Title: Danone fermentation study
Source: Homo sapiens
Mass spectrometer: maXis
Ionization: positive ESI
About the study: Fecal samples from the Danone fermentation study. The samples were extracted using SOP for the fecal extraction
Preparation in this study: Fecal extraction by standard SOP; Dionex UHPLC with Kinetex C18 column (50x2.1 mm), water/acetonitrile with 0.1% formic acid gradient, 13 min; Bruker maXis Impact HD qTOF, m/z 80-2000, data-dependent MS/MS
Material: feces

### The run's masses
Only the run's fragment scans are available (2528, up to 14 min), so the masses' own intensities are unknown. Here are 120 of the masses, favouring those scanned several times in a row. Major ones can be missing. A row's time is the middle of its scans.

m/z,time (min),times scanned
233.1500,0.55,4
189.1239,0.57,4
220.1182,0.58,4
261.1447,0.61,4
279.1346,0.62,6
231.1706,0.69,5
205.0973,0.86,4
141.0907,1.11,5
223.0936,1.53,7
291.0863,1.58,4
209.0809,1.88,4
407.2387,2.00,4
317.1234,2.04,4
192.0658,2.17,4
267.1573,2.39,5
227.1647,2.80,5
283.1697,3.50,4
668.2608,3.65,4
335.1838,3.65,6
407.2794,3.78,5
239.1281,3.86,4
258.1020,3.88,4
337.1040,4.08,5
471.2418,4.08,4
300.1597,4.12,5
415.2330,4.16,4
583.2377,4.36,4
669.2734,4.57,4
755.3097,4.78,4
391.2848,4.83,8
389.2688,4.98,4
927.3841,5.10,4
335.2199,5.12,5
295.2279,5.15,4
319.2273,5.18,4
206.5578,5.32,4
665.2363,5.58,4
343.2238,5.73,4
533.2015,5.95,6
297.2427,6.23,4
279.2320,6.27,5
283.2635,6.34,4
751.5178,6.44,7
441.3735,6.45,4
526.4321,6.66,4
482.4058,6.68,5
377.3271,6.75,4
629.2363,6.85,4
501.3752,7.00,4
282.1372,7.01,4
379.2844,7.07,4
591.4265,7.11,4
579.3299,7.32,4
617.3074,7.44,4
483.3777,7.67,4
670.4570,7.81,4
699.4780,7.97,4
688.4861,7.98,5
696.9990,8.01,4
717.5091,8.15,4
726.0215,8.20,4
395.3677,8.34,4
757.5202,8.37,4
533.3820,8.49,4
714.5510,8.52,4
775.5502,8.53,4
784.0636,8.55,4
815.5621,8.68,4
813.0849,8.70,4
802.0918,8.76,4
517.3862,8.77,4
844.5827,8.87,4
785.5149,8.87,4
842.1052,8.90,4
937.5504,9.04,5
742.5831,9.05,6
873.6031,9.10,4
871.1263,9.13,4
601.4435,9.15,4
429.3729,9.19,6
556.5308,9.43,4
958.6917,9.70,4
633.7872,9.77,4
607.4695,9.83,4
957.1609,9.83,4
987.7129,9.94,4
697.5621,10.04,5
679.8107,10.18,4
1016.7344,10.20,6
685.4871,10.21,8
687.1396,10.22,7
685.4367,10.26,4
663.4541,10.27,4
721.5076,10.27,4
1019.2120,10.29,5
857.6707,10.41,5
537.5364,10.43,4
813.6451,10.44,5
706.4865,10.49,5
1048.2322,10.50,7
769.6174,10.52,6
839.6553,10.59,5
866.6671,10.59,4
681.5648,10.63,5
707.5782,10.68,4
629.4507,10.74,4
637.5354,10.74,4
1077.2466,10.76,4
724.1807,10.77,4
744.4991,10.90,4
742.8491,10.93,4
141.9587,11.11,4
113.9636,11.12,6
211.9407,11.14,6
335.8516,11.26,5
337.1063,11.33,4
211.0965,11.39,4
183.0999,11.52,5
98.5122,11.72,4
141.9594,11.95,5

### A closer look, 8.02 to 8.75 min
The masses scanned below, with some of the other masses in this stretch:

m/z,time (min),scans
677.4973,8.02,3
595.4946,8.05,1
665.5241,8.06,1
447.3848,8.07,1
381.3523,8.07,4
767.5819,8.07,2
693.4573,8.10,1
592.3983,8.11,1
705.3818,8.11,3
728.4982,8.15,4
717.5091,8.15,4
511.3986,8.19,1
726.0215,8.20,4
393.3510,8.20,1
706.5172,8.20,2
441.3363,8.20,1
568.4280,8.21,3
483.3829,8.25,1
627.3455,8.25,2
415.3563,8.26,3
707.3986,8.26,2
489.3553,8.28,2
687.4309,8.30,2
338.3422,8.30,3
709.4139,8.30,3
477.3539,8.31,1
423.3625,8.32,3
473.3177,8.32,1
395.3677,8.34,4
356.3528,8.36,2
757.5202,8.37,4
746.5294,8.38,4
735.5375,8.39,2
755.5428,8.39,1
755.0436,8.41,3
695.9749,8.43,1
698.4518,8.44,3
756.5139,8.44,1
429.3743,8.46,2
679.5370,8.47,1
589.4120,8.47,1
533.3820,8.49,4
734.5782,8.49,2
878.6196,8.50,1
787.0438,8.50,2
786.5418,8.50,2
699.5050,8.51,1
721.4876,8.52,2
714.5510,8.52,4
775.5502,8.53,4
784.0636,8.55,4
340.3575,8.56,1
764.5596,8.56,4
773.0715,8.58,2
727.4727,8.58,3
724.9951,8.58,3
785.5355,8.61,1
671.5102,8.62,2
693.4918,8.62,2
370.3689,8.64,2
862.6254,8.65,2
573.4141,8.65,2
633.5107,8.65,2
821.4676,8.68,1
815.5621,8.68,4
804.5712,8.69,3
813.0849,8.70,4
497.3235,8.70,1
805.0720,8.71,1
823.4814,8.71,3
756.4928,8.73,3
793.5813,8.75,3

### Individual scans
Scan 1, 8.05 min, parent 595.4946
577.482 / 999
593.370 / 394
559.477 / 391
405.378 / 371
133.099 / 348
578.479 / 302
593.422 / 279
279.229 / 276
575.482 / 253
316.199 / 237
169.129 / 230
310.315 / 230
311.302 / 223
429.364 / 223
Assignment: Ion formula probably C36H67O6+. Much of the strong signal is not assigned to this ion.

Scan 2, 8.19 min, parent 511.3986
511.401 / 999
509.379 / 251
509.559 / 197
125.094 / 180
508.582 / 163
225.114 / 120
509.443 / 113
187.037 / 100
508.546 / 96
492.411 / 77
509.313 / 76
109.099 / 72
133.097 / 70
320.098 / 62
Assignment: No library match. No formula scored well. Fragments with one fitting formula: 133.097 C5H13N2O2+.

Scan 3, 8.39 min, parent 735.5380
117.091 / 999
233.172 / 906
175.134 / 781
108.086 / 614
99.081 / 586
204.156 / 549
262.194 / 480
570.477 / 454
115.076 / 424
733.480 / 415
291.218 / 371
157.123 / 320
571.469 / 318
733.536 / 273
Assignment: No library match. No formula scored well. Fragments with one fitting formula: 157.123 C9H17O2+, 115.076 C6H11O2+, 99.081 C6H11O+.

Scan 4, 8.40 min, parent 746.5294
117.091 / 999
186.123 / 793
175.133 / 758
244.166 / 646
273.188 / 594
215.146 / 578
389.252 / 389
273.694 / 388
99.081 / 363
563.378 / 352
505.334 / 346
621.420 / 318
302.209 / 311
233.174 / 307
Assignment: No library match. No formula scored well. Fragments with one fitting formula: 117.091 C6H13O2+, 99.081 C6H11O+.

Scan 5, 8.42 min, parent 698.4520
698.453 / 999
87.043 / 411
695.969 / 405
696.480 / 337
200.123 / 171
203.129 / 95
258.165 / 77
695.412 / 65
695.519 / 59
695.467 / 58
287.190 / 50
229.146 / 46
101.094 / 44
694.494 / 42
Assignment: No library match. No formula scored well. Fragments with one fitting formula: 87.043 C4H7O2+.

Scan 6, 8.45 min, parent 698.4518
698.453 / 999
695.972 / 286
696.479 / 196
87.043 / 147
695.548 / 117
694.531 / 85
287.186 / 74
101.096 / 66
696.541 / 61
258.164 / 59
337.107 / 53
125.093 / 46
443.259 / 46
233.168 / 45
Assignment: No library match. No formula scored well. Fragments with one fitting formula: 101.096 C6H13O+, 87.043 C4H7O2+.

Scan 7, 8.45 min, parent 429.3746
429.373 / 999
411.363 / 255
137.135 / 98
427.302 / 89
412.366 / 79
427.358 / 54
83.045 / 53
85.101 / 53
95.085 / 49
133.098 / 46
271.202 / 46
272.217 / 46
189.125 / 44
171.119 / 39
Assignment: Ion formula C29H49O2+; adduct and structure open. This scan alone may not settle the call.

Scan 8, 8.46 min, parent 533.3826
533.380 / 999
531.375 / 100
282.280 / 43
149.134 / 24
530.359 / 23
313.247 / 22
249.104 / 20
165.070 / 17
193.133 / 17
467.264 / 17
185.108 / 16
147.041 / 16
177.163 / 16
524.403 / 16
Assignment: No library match. No formula scored well.

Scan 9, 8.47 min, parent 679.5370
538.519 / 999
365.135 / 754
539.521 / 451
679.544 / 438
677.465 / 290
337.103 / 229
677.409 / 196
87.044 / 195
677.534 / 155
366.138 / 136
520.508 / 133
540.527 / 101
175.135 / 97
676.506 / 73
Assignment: Ion formula probably C36H76N2O7P+.

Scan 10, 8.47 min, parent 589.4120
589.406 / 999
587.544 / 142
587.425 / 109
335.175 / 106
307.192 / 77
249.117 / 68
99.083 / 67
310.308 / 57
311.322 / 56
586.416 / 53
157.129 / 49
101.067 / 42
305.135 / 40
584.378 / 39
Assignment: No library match. No formula scored well.

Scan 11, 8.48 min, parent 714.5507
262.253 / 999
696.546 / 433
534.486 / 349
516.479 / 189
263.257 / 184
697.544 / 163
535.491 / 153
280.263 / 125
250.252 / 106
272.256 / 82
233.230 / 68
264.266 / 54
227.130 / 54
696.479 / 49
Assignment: A weak lead: HexCer 34:2;O3, C40H75NO9, [M+H]+. This scan alone may not settle the call.
Fragment ions:
- 534.486 = C34H64NO3+
- 516.479 = C34H62NO2+
- 280.263 = C18H34NO+
- 262.253 = C18H32N+
- 250.252 = C17H32N+

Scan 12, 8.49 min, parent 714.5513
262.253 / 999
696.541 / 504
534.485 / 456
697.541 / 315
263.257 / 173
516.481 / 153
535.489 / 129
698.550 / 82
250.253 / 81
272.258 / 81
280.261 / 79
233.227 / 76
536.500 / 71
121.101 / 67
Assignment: A weak lead: HexCer 34:2;O3, C40H75NO9, [M+H]+.
Fragment ions:
- 696.541 = C40H74NO8+ (loss of H2O)
- 534.485 = C34H64NO3+
- 272.258 = C16H34NO2+
- 262.253 = C18H32N+
- 250.253 = C17H32N+
- 233.227 = C17H29+
- 121.101 = C9H13+

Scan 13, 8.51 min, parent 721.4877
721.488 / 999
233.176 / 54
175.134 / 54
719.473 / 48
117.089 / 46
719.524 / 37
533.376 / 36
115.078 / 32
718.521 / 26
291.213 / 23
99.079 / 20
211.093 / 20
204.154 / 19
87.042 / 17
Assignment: Ion formula probably C39H70NaO10+. This scan alone may not settle the call.

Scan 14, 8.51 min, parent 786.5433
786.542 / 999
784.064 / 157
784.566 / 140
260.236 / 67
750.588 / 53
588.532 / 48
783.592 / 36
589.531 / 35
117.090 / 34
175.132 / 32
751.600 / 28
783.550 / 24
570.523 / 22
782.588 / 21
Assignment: Ion formula probably C46H77NO7P+. This scan alone may not settle the call.

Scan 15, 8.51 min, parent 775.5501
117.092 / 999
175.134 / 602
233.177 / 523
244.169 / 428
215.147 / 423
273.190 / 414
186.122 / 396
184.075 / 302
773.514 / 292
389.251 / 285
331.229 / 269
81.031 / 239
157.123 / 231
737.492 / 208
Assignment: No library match. No formula scored well. Fragments with one fitting formula: 117.092 C6H13O2+.

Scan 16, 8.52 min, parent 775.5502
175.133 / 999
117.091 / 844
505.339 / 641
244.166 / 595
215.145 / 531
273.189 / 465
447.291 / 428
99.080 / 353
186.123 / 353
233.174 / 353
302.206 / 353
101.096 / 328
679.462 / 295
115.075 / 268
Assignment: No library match. No formula scored well. Fragments with one fitting formula: 101.096 C6H13O+.

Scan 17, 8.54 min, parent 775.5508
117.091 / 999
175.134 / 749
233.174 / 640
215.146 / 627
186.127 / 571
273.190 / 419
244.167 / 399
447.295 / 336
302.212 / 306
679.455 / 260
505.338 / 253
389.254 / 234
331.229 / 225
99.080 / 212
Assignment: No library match. No formula scored well. Fragments with one fitting formula: 117.091 C6H13O2+.

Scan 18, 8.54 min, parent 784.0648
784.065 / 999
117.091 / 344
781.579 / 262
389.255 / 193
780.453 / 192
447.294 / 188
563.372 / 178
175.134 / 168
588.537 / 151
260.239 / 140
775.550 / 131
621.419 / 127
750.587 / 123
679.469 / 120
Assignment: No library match. No formula scored well.

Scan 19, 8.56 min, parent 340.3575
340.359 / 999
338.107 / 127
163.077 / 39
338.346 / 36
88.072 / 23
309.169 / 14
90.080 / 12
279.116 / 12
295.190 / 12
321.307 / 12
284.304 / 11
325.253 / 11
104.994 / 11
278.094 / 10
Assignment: Ion formula C22H46NO+; adduct and structure open. This scan alone may not settle the call.

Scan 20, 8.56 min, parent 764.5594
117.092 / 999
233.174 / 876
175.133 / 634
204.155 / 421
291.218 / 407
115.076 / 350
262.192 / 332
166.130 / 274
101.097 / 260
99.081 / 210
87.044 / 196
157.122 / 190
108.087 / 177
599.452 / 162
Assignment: Ion formula probably C44H79NO7P+. This scan alone may not settle the call.
Fragment ions:
- 291.218 = C18H29NO2+•
- 233.174 = C12H25O4+
- 175.133 = C9H19O3+
- 157.122 = C9H17O2+
- 101.097 = C6H13O+
- 99.081 = C6H11O+
- 87.044 = C4H7O2+

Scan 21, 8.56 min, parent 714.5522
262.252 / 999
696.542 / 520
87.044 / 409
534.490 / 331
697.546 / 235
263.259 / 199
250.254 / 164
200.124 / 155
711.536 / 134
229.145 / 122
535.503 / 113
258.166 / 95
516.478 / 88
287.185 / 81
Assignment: C40H76NO9+; most likely C40H75NO9 as [M+H]+. No structure assigned. Class: Sphingolipids. This scan alone may not settle the call.
Fragment ions:
- 696.542 = C40H74NO8+ (loss of H2O)
- 534.490 = C34H64NO3+
- 516.478 = C34H62NO2+
- 287.185 = C15H27O5+
- 262.252 = C18H32N+
- 250.254 = C17H32N+
- 229.145 = C15H19NO+•
- 87.044 = C4H7O2+

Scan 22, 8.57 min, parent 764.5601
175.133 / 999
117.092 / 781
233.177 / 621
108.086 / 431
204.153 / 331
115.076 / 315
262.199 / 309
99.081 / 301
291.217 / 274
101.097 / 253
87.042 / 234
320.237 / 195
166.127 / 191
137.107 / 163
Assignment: A weak lead: PC 36:4, C44H80NO8P, [M+H-H2O]+. This scan alone may not settle the call.
Fragment ions:
- 320.237 = C23H30N+
- 233.177 = C15H23NO+•
- 175.133 = C9H19O3+
- 117.092 = C6H13O2+
- 115.076 = C6H11O2+
- 99.081 = C6H11O+

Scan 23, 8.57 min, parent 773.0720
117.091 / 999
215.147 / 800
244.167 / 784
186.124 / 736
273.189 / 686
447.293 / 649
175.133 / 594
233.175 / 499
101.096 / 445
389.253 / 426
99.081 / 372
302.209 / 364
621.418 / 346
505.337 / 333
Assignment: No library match. No formula scored well. Fragments with one fitting formula: 99.081 C6H11O+.

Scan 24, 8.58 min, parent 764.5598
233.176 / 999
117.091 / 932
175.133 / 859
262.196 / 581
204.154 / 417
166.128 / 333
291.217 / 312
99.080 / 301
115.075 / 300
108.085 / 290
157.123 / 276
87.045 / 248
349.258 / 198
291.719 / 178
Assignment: A weak lead: PC 36:4, C44H80NO8P, [M+H-H2O]+. This scan alone may not settle the call.
Fragment ions:
- 233.176 = C12H25O4+
- 175.133 = C9H19O3+
- 157.123 = C9H17O2+
- 117.091 = C6H13O2+
- 115.075 = C6H11O2+
- 99.080 = C6H11O+
- 87.045 = C4H7O2+

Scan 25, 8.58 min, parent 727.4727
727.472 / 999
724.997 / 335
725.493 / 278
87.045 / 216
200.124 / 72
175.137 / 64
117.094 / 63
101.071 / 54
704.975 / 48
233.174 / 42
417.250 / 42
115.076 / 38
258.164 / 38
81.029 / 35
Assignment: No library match. No formula scored well. Fragments with one fitting formula: 101.071 C4H9N2O+, 87.045 C4H7O2+.

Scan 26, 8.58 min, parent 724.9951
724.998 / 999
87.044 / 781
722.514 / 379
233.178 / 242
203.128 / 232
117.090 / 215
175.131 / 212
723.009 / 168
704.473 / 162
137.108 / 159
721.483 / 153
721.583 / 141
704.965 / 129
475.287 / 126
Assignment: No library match. No formula scored well. Fragments with one fitting formula: 137.108 C8H13N2+, 87.044 C4H7O2+.

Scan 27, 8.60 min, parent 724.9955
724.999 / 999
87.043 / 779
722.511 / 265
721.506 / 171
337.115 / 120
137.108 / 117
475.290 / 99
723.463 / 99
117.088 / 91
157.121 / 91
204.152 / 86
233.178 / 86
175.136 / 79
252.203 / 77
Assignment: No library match. No formula scored well. Fragments with one fitting formula: 137.108 C8H13N2+, 87.043 C4H7O2+.

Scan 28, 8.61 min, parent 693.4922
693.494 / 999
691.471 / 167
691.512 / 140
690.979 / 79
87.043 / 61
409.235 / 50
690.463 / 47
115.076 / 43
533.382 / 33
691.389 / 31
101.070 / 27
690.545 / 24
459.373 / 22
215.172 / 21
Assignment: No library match. No formula scored well. Fragments with one fitting formula: 101.070 C4H9N2O+, 87.043 C4H7O2+.

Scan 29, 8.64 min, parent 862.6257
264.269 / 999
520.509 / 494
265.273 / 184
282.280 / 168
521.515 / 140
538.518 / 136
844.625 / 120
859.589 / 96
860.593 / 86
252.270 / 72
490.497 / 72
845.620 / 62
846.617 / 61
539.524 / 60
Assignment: A weak lead: Hex2Cer 34:1;O2, C46H87NO13, [M+H]+.
Fragment ions:
- 538.518 = C34H68NO3+
- 520.509 = C34H66NO2+
- 490.497 = C33H64NO+
- 282.280 = C18H36NO+
- 264.269 = C18H34N+

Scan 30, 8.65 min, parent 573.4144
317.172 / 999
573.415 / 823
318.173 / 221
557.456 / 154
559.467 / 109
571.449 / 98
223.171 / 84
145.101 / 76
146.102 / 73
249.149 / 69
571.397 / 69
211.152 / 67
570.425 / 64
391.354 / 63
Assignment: Ion formula probably C35H57O6+. This scan alone may not settle the call.

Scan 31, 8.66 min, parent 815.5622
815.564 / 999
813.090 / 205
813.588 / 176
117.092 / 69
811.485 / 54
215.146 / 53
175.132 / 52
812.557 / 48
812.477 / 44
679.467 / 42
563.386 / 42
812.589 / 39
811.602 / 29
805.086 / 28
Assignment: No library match. No formula scored well. Fragments with one fitting formula: 117.092 C6H13O2+.

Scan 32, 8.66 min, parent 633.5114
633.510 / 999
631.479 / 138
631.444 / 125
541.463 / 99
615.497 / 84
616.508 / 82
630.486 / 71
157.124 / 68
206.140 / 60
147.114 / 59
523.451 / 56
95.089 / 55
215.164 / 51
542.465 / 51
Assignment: Ion formula probably C39H69O6+. This scan alone may not settle the call.

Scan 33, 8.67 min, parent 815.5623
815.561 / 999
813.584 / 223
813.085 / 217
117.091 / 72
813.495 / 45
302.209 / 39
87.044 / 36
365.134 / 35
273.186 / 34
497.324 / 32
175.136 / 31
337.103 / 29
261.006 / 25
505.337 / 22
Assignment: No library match. No formula scored well. Fragments with one fitting formula: 87.044 C4H7O2+.

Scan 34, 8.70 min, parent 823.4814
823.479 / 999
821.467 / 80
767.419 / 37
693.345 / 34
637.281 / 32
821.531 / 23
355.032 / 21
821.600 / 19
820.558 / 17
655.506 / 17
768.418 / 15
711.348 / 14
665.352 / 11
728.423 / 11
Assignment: Ion formula probably C42H72NaO14+. This scan alone may not settle the call.

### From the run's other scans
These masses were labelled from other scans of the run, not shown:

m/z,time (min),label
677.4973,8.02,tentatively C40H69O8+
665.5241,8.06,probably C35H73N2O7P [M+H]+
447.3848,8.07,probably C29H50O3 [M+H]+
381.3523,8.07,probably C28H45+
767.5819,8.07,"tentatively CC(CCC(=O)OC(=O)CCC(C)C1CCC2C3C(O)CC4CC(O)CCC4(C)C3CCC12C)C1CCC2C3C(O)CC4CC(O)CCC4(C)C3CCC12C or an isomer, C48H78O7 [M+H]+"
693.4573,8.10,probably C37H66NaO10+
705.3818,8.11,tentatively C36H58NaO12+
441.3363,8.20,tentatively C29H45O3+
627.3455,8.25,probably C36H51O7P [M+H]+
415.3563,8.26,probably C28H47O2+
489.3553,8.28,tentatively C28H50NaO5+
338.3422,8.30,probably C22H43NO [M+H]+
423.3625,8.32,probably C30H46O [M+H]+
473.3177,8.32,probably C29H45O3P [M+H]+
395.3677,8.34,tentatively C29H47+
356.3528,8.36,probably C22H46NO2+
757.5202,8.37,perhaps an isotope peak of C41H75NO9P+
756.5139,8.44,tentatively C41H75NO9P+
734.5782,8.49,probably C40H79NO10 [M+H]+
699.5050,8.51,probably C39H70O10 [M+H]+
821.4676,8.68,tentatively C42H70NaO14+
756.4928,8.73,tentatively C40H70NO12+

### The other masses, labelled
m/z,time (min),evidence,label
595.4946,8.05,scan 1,tentatively C36H67O6+ (the spectrum may be mixed)
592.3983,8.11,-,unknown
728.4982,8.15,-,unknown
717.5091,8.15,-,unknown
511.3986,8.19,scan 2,unknown
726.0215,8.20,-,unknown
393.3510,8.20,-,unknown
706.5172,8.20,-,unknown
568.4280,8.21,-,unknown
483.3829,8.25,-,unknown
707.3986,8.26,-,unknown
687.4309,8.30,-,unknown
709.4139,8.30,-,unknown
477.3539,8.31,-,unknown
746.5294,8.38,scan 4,unknown
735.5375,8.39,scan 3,unknown
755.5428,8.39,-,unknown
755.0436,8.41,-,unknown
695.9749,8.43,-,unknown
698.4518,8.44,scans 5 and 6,unknown
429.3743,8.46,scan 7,probably C29H49O2+
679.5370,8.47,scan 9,tentatively C36H76N2O7P+
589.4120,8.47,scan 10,unknown
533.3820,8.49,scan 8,unknown
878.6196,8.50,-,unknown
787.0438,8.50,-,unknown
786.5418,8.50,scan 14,tentatively C46H77NO7P+
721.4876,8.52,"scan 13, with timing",probably [M+Na]+ of the molecule that gives 699.5050 (C39H70O10)
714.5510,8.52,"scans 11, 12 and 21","tentatively HexCer 34:2;O3, C40H75NO9 [M+H]+"
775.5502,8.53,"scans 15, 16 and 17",unknown
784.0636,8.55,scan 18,unknown
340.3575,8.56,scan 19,probably C22H46NO+
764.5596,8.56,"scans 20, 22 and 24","tentatively PC 36:4, C44H80NO8P [M+H-H2O]+"
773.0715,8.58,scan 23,unknown
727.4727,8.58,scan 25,unknown
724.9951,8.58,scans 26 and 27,unknown
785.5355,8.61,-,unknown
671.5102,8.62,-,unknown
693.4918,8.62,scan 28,unknown
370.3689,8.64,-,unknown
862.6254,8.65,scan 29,"tentatively Hex2Cer 34:1;O2, C46H87NO13 [M+H]+"
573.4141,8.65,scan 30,tentatively C35H57O6+
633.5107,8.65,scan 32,tentatively C39H69O6+
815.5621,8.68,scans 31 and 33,unknown
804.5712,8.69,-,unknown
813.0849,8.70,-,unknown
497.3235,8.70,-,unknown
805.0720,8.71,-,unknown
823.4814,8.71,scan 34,tentatively C42H72NaO14+
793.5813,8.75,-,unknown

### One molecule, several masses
- At 8.51 min, 2 masses probably come from one molecule, C39H70O10: 699.5050 [M+H]+ and 721.4876 [M+Na]+.